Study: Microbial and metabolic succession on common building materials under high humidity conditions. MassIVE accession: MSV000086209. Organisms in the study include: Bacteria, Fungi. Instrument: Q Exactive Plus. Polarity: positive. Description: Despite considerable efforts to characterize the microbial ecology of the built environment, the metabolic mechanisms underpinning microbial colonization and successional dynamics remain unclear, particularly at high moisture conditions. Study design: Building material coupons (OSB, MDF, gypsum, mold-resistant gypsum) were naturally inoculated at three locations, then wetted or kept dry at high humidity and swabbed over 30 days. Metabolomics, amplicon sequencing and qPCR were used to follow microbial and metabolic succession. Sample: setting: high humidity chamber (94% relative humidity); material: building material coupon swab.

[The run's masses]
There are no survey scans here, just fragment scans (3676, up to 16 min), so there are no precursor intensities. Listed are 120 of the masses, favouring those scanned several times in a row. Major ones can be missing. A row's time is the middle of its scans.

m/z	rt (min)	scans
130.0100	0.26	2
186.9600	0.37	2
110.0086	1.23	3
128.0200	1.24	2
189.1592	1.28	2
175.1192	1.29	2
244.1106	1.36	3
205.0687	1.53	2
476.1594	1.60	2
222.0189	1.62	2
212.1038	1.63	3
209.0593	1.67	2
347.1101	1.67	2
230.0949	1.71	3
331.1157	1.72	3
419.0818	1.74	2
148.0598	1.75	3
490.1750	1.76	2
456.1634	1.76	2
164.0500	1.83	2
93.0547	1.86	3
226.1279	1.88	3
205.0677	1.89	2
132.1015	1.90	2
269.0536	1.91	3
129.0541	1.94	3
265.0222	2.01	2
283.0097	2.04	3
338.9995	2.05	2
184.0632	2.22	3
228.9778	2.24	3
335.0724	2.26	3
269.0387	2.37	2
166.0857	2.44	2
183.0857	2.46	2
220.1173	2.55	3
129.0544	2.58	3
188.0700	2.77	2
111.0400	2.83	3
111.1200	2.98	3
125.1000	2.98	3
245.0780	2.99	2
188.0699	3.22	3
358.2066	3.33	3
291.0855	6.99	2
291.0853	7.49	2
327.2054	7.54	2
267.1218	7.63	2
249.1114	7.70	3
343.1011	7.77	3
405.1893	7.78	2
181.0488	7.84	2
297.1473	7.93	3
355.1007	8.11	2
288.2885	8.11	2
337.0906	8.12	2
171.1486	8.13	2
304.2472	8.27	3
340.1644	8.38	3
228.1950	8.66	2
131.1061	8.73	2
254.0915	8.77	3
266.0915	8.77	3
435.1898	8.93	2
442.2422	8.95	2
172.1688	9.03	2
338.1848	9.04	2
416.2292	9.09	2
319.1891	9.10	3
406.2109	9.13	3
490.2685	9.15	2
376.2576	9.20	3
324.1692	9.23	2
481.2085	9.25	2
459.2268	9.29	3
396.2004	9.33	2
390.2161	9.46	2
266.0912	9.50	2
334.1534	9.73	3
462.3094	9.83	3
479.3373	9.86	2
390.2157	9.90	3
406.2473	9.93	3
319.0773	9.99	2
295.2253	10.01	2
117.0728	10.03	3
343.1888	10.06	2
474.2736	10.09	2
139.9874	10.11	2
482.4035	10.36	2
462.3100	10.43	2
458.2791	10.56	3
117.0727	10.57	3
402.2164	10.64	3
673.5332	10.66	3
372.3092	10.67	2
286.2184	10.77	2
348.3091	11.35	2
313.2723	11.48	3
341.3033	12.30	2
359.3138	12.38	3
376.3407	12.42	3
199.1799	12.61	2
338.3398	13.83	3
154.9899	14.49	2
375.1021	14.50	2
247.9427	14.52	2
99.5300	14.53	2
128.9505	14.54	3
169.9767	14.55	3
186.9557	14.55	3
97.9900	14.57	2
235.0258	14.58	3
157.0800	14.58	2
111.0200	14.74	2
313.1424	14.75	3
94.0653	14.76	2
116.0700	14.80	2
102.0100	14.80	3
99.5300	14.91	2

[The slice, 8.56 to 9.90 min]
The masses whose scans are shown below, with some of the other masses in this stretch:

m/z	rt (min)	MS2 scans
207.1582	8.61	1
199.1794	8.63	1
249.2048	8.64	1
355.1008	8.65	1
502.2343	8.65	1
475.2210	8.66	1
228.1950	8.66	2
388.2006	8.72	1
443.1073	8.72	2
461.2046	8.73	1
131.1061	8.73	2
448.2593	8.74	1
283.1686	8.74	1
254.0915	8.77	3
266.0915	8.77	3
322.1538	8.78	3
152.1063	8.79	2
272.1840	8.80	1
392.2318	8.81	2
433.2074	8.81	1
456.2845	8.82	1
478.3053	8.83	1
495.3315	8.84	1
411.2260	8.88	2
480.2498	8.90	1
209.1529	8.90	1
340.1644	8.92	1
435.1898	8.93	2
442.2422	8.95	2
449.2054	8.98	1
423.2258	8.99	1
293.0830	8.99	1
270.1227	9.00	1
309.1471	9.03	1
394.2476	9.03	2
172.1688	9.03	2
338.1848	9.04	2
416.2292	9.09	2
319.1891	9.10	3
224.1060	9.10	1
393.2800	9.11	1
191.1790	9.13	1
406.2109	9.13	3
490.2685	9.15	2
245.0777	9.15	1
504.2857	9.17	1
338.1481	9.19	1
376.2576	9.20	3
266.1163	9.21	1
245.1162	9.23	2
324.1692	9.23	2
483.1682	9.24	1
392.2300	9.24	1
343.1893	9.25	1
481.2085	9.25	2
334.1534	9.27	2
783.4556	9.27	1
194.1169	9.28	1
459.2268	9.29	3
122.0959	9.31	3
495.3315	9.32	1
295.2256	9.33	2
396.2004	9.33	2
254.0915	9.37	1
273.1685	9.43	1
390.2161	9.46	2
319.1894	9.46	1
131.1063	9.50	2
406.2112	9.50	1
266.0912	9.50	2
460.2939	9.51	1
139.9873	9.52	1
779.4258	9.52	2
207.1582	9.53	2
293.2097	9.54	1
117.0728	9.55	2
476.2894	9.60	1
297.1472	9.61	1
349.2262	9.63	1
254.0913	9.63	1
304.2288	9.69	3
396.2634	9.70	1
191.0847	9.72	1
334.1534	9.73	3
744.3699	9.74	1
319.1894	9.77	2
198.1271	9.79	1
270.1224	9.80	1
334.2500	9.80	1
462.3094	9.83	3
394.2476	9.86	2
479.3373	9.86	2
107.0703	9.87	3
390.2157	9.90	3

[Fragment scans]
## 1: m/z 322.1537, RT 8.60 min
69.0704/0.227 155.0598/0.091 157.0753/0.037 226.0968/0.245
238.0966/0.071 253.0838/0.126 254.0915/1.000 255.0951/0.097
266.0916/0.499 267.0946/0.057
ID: Composition C19H20N3O2+; not identified further. (p = 1.00). Likely class: Indoles and derivatives.
Peaks: 69.0704 C5H9+; 155.0598 C10H7N2+; 226.0968 C13H12N3O+ loss of C6H8O; 238.0966 C14H12N3O+ loss of C5H8O; 253.0838 C14H11N3O2+•; 254.0915 C14H12N3O2+ loss of C5H8; 266.0916 C15H12N3O2+ loss of C4H8

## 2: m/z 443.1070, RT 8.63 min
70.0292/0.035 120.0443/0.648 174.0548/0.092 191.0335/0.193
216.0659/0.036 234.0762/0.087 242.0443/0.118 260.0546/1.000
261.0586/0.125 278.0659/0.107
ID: Formula candidates: C21H19N2O9+ 0.28.

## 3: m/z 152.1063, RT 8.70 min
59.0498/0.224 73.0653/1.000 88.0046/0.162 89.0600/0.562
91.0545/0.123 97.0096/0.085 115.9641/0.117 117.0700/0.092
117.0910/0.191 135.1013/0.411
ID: Composition C9H14NO+; not identified further. Some main peaks are unassigned, so the spectrum may be mixed.

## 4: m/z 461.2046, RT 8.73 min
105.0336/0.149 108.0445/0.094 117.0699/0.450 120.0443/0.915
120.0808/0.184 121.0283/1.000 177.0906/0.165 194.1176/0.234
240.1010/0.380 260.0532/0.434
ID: Likely formula C27H28N2O5 ([M+H]+, ion C27H29N2O5+). (p = 0.87). Likely class: Carboxylic acids and derivatives.
Peaks: 105.0336 C7H5O+; 108.0445 C6H6NO+; 117.0699 C9H9+; 120.0443 C7H6NO+; 120.0808 C8H10N+; 121.0283 C7H5O2+; 177.0906 C11H13O2+; 194.1176 C11H16NO2+; 240.1010 C15H14NO2+
Chance of each structure for C27H28N2O5 [M+H]+: CC(=O)OCC(Cc1ccccc1)NC(=O)C(Cc1ccccc1)NC(=O)c1ccc(O)cc1 (in silico) (0.12); other (0.88)

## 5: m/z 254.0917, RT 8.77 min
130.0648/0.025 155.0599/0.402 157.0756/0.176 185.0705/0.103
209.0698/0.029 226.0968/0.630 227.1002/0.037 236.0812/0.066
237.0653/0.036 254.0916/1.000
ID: Composition C14H12N3O2+; not identified further. (p = 1.00).
Peaks: 155.0599 C10H7N2+ loss of C4H5NO2; 157.0756 C10H9N2+ loss of C4H3NO2; 185.0705 C11H9N2O+ loss of C3H3NO; 209.0698 C13H9N2O+ loss of CH3NO; 226.0968 C13H12N3O+ loss of CO; 236.0812 C14H10N3O+ loss of H2O; 237.0653 C14H9N2O2+ loss of NH3; 254.0916 precursor

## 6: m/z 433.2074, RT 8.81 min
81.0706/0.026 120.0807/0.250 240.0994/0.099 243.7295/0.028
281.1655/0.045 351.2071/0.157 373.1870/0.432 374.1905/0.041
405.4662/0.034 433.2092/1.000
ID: Tentative composition C24H30N2NaO4+. (p = 0.70).
Peaks: 81.0706 C6H9+; 120.0807 C8H10N+; 240.0994 C13H15NNaO2+; 281.1655 C18H21N2O+; 351.2071 C22H27N2O2+ loss of C2H3NaO2; 373.1870 C22H26N2NaO2+ loss of C2H4O2; 433.2092 precursor

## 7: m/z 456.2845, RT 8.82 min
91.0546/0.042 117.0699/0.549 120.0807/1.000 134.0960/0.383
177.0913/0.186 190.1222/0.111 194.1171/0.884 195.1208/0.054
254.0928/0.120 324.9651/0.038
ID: Low-mass fragments fit 134.0960 C9H12N+, 120.0807 C8H10N+, 117.0699 C9H9+. Commonly read as 120.0807 (phenylalanine immonium), though other structures fit. Formula candidates: C26H38N3O4+ 0.23.

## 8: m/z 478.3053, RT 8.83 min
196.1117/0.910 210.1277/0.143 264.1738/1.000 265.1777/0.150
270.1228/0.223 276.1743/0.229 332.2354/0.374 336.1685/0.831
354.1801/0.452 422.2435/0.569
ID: Tentatively 29-hydroxyechinulin, C=CC(C)(C)c1[nH]c2c(CC=C(C)CO)cc(CC=C(C)C)cc2c1CC1NC(=O)C(C)NC1=O or a related isomer (C29H39N3O3, [M+H]+). (p = 0.51).
Peaks: 196.1117 C14H14N+; 210.1277 C15H16N+; 264.1738 C19H22N+; 270.1228 C15H16N3O2+; 276.1743 C20H22N+; 332.2354 C24H30N+; 336.1685 C20H22N3O2+; 354.1801 C20H24N3O3+; 422.2435 C25H32N3O3+ loss of C4H8

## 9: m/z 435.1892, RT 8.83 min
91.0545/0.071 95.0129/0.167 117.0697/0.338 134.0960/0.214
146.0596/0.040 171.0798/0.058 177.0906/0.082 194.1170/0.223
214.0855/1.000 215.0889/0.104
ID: Composition C25H27N2O5+; not identified further. (p = 1.00). Likely class: Carboxylic acids and derivatives.
Peaks: 91.0545 C7H7+; 95.0129 C5H3O2+; 117.0697 C9H9+; 134.0960 C9H12N+; 171.0798 C12H11O+; 177.0906 C11H13O2+; 194.1170 C11H16NO2+; 214.0855 C13H12NO2+

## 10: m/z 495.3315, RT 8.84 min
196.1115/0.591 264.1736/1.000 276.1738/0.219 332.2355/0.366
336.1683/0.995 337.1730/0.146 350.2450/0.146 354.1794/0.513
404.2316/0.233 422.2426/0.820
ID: Comes out with scan 8, and the two masses fit one molecule, C29H39N3O3, as [M+H]+ there and [M+NH4]+ here. So this ion is probably C29H43N4O3+.
Peaks: 196.1115 C14H14N+; 264.1736 C19H22N+; 276.1738 C20H22N+; 332.2355 C24H30N+; 350.2450 C19H32N3O3+; 354.1794 C20H24N3O3+; 422.2426 C25H32N3O3+ loss of C4H11N

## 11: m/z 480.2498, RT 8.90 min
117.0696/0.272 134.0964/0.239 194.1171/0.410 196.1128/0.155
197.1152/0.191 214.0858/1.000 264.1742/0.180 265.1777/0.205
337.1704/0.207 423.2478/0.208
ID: Low-mass fragments fit 134.0964 C9H12N+, 117.0696 C9H9+.

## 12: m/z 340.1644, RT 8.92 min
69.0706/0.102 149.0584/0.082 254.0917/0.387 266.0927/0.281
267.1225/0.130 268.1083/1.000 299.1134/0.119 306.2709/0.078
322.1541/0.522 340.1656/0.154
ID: Tentative composition C19H22N3O3+. (p = 0.83).
Peaks: 69.0706 C5H9+; 254.0917 C14H12N3O2+ loss of C5H10O; 266.0927 C15H12N3O2+ loss of C4H10O; 268.1083 C15H14N3O2+ loss of C4H8O; 322.1541 C19H20N3O2+ loss of H2O; 340.1656 precursor

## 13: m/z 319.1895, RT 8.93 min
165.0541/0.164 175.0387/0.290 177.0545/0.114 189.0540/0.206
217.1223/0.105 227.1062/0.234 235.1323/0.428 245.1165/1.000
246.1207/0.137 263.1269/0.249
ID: Composition C19H27O4+; not identified further. (p = 1.00).
Peaks: 165.0541 C9H9O3+; 175.0387 C10H7O3+; 177.0545 C10H9O3+; 189.0540 C11H9O3+; 217.1223 C14H17O2+; 235.1323 C14H19O3+ loss of C5H8O; 245.1165 C15H17O3+ loss of C4H10O; 263.1269 C15H19O4+ loss of C4H8

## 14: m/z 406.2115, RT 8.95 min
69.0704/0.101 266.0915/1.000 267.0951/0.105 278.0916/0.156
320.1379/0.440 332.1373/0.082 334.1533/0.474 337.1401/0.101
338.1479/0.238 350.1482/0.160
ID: Likely formula C24H27N3O3 ([M+H]+, ion C24H28N3O3+). (p = 0.97). Likely class: Indoles and derivatives.
Peaks: 69.0704 C5H9+; 266.0915 C15H12N3O2+; 278.0916 C16H12N3O2+; 320.1379 C19H18N3O2+ loss of C5H10O; 332.1373 C20H18N3O2+ loss of C4H10O; 334.1533 C20H20N3O2+ loss of C4H8O; 337.1401 C19H19N3O3+•; 338.1479 C19H20N3O3+ loss of C5H8; 350.1482 C20H20N3O3+ loss of C4H8
Chance of each structure for C24H27N3O3 [M+H]+: C=CC(C)(C)c1[nH]c2ccc(CC3OC3(C)C)cc2c1C=c1[nH]c(=O)c(=C)[nH]c1=O (0.08); C=CC(C)(C)c1[nH]c2ccc(CC(O)C(=C)C)cc2c1C=c1[nH]c(=O)c(=C)[nH]c1=O (in silico) (0.04); other (0.88)

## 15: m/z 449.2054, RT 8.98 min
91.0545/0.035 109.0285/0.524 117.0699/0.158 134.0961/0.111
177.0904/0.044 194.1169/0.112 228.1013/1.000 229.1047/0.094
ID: Likely formula C26H28N2O5 ([M+H]+, ion C26H29N2O5+). (p = 0.98). Likely class: Carboxylic acids and derivatives.
Peaks: 109.0285 C6H5O2+; 117.0699 C9H9+; 134.0961 C9H12N+; 177.0904 C11H13O2+; 194.1169 C11H16NO2+; 228.1013 C14H14NO2+
Chance of each structure for C26H28N2O5 [M+H]+: CC(=O)OCC(Cc1ccccc1)NC(=O)C(Cc1ccccc1)NC(=O)c1ccoc1C (in silico) (0.17); other (0.83)

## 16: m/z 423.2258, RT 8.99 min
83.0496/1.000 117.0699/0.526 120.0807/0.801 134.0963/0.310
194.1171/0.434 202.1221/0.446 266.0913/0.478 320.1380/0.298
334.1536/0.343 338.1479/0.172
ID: Likely formula C25H30N2O4 ([M+H]+, ion C25H31N2O4+). (p = 0.98). Likely class: Carboxylic acids and derivatives.
Peaks: 83.0496 C5H7O+; 117.0699 C9H9+; 120.0807 C8H10N+; 134.0963 C9H12N+; 194.1171 C11H16NO2+; 202.1221 C13H16NO+

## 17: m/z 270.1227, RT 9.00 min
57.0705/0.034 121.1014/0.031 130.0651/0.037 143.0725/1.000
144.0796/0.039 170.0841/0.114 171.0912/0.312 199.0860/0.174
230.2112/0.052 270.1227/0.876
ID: Composition C15H16N3O2+; not identified further. (p = 0.99).
Peaks: 143.0725 C10H9N+•; 170.0841 C11H10N2+•; 171.0912 C11H11N2+ loss of C4H5NO2; 199.0860 C12H11N2O+ loss of C3H5NO; 270.1227 precursor

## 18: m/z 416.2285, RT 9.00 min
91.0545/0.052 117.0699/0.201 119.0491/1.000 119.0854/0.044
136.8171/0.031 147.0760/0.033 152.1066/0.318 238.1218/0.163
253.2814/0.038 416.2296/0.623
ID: Likely formula C24H31N3O2 ([M+Na]+, ion C24H31N3NaO2+). Another ion of the same compound would help confirm this. (p = 0.92).
Peaks: 91.0545 C7H7+; 117.0699 C9H9+; 119.0491 C8H7O+; 119.0854 C9H11+; 152.1066 C9H14NO+; 238.1218 C16H16NO+; 416.2296 precursor

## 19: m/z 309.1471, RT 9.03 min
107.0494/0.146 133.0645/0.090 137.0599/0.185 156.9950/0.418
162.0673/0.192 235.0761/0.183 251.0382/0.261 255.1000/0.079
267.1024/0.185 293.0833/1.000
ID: Tentative composition C20H21O3+. A better scan would help confirm this. Some main peaks are unassigned, so the spectrum may be mixed.

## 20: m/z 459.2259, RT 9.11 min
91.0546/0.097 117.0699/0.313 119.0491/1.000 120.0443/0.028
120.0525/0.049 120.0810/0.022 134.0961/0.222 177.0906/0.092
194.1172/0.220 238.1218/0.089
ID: Composition C28H31N2O4+; not identified further. (p = 1.00). Likely class: Carboxylic acids and derivatives.
Peaks: 91.0546 C7H7+; 117.0699 C9H9+; 119.0491 C8H7O+; 134.0961 C9H12N+; 177.0906 C11H13O2+; 194.1172 C11H16NO2+; 238.1218 C16H16NO+

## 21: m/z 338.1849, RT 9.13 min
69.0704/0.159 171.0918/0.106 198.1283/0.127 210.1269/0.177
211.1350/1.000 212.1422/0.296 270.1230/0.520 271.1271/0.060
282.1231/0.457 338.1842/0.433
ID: Tentative composition C20H24N3O2+. (p = 0.82).
Peaks: 69.0704 C5H9+; 171.0918 C11H11N2+; 198.1283 C14H16N+; 210.1269 C15H16N+; 211.1350 C15H17N+•; 212.1422 C15H18N+; 270.1230 C15H16N3O2+ loss of C5H8; 282.1231 C16H16N3O2+ loss of C4H8; 338.1842 precursor

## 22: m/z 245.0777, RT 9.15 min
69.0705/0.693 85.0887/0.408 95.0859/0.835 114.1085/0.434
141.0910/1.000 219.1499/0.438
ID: Likely formula C12H14O4 ([M+Na]+, ion C12H14NaO4+). (p = 0.84).
Peaks: 69.0705 C5H9+; 95.0859 C7H11+; 141.0910 C8H13O2+
Chance of each structure for C12H14O4 [M+Na]+: dimecrotic acid, COc1ccc(C(C)=CC(=O)O)c(OC)c1 (0.44); 4-(4-ethoxyphenyl)-4-oxobutanoic acid, CCOc1ccc(C(=O)CCC(=O)O)cc1 (0.05); other (0.51)

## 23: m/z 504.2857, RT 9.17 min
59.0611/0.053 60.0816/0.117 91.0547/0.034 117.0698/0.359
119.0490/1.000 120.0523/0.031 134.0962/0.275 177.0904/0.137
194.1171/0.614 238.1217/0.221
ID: Composition C30H38N3O4+; not identified further. (p = 0.97).
Peaks: 59.0611 C2H7N2+; 60.0816 C3H10N+; 117.0698 C9H9+; 119.0490 C8H7O+; 134.0962 C9H12N+; 177.0904 C11H13O2+; 194.1171 C11H16NO2+; 238.1217 C16H16NO+

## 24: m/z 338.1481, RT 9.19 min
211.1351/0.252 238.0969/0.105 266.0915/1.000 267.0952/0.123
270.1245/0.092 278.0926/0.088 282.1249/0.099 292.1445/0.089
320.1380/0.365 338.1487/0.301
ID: Composition C19H20N3O3+; not identified further. May be an in-source fragment. (p = 1.00).
Peaks: 211.1351 C15H17N+•; 238.0969 C14H12N3O+; 266.0915 C15H12N3O2+ loss of C4H8O; 270.1245 C15H16N3O2+ loss of C4H4O; 278.0926 C16H12N3O2+ loss of C3H8O; 292.1445 C18H18N3O+ loss of CH2O2; 320.1380 C19H18N3O2+ loss of H2O; 338.1487 precursor

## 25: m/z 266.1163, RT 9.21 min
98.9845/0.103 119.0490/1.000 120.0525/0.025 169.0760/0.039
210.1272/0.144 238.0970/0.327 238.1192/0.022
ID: Tentative composition C17H16NO2+. (p = 0.74).
Peaks: 119.0490 C8H7O+; 210.1272 C15H16N+ loss of C2O2

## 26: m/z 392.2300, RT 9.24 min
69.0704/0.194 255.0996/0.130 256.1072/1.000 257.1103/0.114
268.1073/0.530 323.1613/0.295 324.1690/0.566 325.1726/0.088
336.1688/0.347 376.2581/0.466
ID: Likely formula C24H29N3O2 ([M+H]+, ion C24H30N3O2+). (p = 0.99). Likely class: Carboxylic acids and derivatives.
Peaks: 69.0704 C5H9+; 255.0996 C14H13N3O2+•; 256.1072 C14H14N3O2+; 268.1073 C15H14N3O2+; 323.1613 C19H21N3O2+•; 324.1690 C19H22N3O2+ loss of C5H8; 336.1688 C20H22N3O2+ loss of C4H8
Chance of each structure for C24H29N3O2 [M+H]+: isoechinulin A, C=CC(C)(C)c1[nH]c2ccc(CC=C(C)C)cc2c1C=C1NC(=O)C(C)NC1=O (0.10); Neoechinulin D, C=CC(C)(C)c1[nH]c2cc(CC=C(C)C)ccc2c1C=C1N=C(O)C(C)N=C1O (0.04); other (0.86)

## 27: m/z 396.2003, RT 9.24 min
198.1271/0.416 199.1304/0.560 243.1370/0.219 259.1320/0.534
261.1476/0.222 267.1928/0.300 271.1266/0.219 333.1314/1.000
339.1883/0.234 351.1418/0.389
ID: Composition C20H30NO7+; not identified further. (p = 0.97).
Peaks: 198.1271 C14H16N+; 243.1370 C16H19O2+; 259.1320 C16H19O3+; 261.1476 C16H21O3+; 333.1314 C18H21O6+; 351.1418 C18H23O7+ loss of C2H7N

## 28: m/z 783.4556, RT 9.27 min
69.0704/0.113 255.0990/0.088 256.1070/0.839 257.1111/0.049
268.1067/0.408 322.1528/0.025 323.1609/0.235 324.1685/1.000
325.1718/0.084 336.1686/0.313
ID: Comes out with scan 26, and together they fit one molecule, C24H29N3O2, as [M+H]+ there and [2M+H]+ here. So this ion is probably C48H59N6O4+.
Peaks: 69.0704 C5H9+; 255.0990 C12H11N6O+; 256.1070 C14H14N3O2+; 323.1609 C17H19N6O+
Chance of each structure for C24H29N3O2 [2M+H]+: Neoechinulin D, C=CC(C)(C)c1[nH]c2cc(CC=C(C)C)ccc2c1C=C1N=C(O)C(C)N=C1O (0.18); isoechinulin A, C=CC(C)(C)c1[nH]c2ccc(CC=C(C)C)cc2c1C=C1NC(=O)C(C)NC1=O (0.14); variecolorin G, C=CC(C)(C)c1[nH]c2c(CC=C(C)C)cccc2c1C=C1N=C(O)C(C)N=C1O (0.03); other (0.65)

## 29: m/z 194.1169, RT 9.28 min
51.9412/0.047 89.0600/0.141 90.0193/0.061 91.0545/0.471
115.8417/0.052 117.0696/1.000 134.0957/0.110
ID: Likely formula C11H15NO2 ([M+H]+, ion C11H16NO2+). (p = 0.93).
Peaks: 91.0545 C7H7+; 117.0696 C9H9+ loss of C2H7NO2; 134.0957 C9H12N+ loss of C2H4O2
Chance of each structure for C11H15NO2 [M+H]+: (2-amino-3-phenylpropyl) acetate, CC(=O)OCC(N)Cc1ccccc1 (in silico) (0.14); other (0.86)

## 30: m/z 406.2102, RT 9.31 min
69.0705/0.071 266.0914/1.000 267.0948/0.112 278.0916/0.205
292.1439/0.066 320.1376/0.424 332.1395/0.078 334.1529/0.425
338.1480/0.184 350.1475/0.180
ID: Likely formula C24H27N3O3 ([M+H]+, ion C24H28N3O3+). (p = 0.99). Likely class: Indoles and derivatives.
Peaks: 69.0705 C5H9+; 266.0914 C15H12N3O2+; 278.0916 C16H12N3O2+; 292.1439 C18H18N3O+; 320.1376 C19H18N3O2+ loss of C5H10O; 332.1395 C20H18N3O2+ loss of C4H10O; 334.1529 C20H20N3O2+ loss of C4H8O; 338.1480 C19H20N3O3+ loss of C5H8
Chance of each structure for C24H27N3O3 [M+H]+: C=CC(C)(C)c1[nH]c2ccc(CC3OC3(C)C)cc2c1C=c1[nH]c(=O)c(=C)[nH]c1=O (0.08); C=CC(C)(C)c1[nH]c2ccc(CC(O)C(=C)C)cc2c1C=c1[nH]c(=O)c(=C)[nH]c1=O (in silico) (0.04); other (0.88)

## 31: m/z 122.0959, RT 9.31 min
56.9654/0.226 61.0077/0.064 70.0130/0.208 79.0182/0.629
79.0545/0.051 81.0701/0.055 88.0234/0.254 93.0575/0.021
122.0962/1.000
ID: Composition C8H12N+; not identified further. A better scan would help confirm this. Some main peaks are unassigned, so the spectrum may be mixed.

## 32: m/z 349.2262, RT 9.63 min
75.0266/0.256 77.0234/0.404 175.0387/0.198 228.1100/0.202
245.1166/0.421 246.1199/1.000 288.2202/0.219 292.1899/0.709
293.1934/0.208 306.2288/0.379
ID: Low-mass fragments fit 77.0234 C2H5O3+.

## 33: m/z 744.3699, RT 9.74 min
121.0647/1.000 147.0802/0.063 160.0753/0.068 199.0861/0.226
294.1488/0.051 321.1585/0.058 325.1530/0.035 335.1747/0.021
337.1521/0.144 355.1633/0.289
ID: Tentative composition C44H50N5O6+. (p = 0.66).
Peaks: 121.0647 C8H9O+; 147.0802 C10H11O+; 160.0753 C10H10NO+; 199.0861 C12H11N2O+; 294.1488 C19H20NO2+; 321.1585 C20H21N2O2+

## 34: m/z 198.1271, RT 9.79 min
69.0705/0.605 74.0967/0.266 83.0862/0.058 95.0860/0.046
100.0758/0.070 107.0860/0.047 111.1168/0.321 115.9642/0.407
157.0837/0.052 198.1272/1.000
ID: Low-mass fragments fit 107.0860 C8H11+, 95.0860 C7H11+, 83.0862 C6H11+, 74.0967 C4H12N+, 69.0705 C5H9+.

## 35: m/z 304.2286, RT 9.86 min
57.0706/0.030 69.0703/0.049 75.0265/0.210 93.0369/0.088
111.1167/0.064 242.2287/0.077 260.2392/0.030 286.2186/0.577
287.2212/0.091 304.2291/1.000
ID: Neutral losses: H2O to 286.2186. Low-mass fragments fit 111.1167 C8H15+, 69.0703 C5H9+, 57.0706 C4H9+. Formula candidates: C16H34NO2S+ 0.34.

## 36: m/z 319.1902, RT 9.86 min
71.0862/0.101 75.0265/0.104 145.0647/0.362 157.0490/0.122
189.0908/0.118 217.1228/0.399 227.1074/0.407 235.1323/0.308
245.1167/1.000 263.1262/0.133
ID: Tentative composition C19H27O4+. (p = 0.84).
Peaks: 71.0862 C5H11+; 145.0647 C10H9O+; 157.0490 C7H9O4+; 189.0908 C12H13O2+; 217.1228 C14H17O2+; 235.1323 C14H19O3+ loss of C5H8O; 245.1167 C15H17O3+ loss of C4H10O; 263.1262 C15H19O4+ loss of C4H8

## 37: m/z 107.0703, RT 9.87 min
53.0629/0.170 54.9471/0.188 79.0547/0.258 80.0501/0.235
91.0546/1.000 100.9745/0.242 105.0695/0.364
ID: Composition C4H11O3+; not identified further. A better scan would help confirm this. Some main peaks are unassigned, so the spectrum may be mixed.

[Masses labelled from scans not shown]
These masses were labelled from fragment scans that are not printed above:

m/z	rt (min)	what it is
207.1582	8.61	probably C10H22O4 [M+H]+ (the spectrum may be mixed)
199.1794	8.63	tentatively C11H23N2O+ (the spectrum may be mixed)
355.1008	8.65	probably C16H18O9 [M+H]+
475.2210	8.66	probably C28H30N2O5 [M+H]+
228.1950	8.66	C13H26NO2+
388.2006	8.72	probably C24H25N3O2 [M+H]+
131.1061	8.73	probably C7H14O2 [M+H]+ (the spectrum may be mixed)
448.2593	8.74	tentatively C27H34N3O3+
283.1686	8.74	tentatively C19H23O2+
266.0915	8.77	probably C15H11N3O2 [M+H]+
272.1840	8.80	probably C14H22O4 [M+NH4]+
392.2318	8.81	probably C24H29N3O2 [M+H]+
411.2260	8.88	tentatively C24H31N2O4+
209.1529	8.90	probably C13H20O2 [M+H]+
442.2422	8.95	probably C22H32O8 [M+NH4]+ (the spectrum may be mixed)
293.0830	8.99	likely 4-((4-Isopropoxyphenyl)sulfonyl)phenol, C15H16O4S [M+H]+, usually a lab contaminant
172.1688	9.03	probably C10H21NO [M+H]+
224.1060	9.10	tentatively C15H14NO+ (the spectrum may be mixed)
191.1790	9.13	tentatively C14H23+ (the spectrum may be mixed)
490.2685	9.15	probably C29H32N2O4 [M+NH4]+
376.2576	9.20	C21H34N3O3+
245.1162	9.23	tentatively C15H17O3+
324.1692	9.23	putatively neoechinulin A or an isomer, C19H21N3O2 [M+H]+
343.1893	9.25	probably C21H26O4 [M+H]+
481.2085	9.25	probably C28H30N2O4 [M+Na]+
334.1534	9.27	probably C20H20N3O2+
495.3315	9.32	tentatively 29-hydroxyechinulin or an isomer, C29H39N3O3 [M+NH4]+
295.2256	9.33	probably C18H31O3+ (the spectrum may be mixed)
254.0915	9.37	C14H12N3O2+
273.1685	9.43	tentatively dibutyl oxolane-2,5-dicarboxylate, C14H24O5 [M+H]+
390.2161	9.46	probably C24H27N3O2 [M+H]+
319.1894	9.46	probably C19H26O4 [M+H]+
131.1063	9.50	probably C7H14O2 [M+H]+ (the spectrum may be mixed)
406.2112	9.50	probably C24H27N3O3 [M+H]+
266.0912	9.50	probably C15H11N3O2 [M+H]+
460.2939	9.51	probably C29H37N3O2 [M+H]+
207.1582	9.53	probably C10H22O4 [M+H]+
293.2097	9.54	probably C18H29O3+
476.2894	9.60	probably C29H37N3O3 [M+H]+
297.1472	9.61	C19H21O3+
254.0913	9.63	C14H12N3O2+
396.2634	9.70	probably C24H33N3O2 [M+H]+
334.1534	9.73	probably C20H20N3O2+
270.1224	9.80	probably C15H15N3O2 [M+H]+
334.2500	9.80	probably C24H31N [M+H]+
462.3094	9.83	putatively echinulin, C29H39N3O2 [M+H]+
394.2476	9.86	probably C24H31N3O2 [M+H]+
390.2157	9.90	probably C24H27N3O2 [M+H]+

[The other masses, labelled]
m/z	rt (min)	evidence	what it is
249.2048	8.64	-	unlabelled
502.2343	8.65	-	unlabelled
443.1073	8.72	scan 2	unlabelled
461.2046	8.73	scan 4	probably C27H28N2O5 [M+H]+
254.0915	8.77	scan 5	C14H12N3O2+
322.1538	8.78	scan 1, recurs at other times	C19H20N3O2+ (perhaps background, or a peak's tail)
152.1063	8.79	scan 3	probably C9H14NO+ (the spectrum may be mixed)
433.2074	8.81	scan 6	tentatively C24H30N2NaO4+
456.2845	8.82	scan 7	unlabelled
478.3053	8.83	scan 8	tentatively 29-hydroxyechinulin or an isomer, C29H39N3O3 [M+H]+
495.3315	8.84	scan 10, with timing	probably [M+NH4]+ of the molecule that gives 478.3053 (tentatively 29-hydroxyechinulin or an isomer)
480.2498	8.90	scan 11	unlabelled
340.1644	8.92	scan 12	tentatively C19H22N3O3+
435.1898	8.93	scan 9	C25H27N2O5+
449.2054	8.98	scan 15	probably C26H28N2O5 [M+H]+
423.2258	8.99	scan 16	probably C25H30N2O4 [M+H]+
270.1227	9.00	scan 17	C15H16N3O2+
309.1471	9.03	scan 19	tentatively C20H21O3+ (the spectrum may be mixed)
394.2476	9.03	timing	probably [M+H]+ of the molecule that gives 416.2292 (C24H31N3O2)
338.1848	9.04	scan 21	tentatively C20H24N3O2+
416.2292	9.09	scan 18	probably C24H31N3O2 [M+Na]+
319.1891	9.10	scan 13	C19H27O4+
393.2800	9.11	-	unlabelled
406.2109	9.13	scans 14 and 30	probably C24H27N3O3 [M+H]+
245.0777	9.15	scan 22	probably C12H14O4 [M+Na]+
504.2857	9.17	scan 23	C30H38N3O4+
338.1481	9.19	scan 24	C19H20N3O3+
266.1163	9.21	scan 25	tentatively C17H16NO2+
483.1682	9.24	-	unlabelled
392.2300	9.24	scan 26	probably C24H29N3O2 [M+H]+
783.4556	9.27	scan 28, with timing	probably [2M+H]+ of the molecule that gives 392.2300 (C24H29N3O2)
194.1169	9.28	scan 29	probably C11H15NO2 [M+H]+
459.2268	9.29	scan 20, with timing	probably [M+H]+ of the molecule that gives 481.2085 (C28H30N2O4)
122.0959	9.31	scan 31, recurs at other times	probably C8H12N+ (the spectrum may be mixed) (perhaps background, or a peak's tail)
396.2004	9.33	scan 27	C20H30NO7+
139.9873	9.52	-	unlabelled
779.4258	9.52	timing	probably [2M+H]+ of the molecule that gives 390.2161 (C24H27N3O2)
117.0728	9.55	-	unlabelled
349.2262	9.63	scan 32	unlabelled
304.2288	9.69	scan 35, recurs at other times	unlabelled (perhaps background, or a peak's tail)
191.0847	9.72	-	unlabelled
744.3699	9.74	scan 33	tentatively C44H50N5O6+
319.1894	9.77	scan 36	tentatively C19H27O4+
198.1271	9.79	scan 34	unlabelled
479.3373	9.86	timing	probably [M+NH4]+ of the molecule that gives 462.3094 (putatively echinulin)
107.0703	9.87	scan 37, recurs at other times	probably C4H11O3+ (the spectrum may be mixed) (perhaps background, or a peak's tail)

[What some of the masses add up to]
- At 8.83 min, 2 masses probably come from one molecule, tentatively 29-hydroxyechinulin or an isomer (C29H39N3O3): 478.3053 [M+H]+ and 495.3315 [M+NH4]+.
- At 9.09 min, 2 masses probably come from one molecule, C24H31N3O2: 416.2292 [M+Na]+ and 394.2476 [M+H]+.
- At 9.24 min, 2 masses probably come from one molecule, C24H29N3O2: 392.2300 [M+H]+ and 783.4556 [2M+H]+.
- At 9.25 min, 2 masses probably come from one molecule, C28H30N2O4: 481.2085 [M+Na]+ and 459.2268 [M+H]+.
- At 9.46 min, 2 masses probably come from one molecule, C24H27N3O2: 390.2161 [M+H]+ and 779.4258 [2M+H]+.
- At 9.83 min, 2 masses probably come from one molecule, putatively echinulin (C29H39N3O2): 462.3094 [M+H]+ and 479.3373 [M+NH4]+.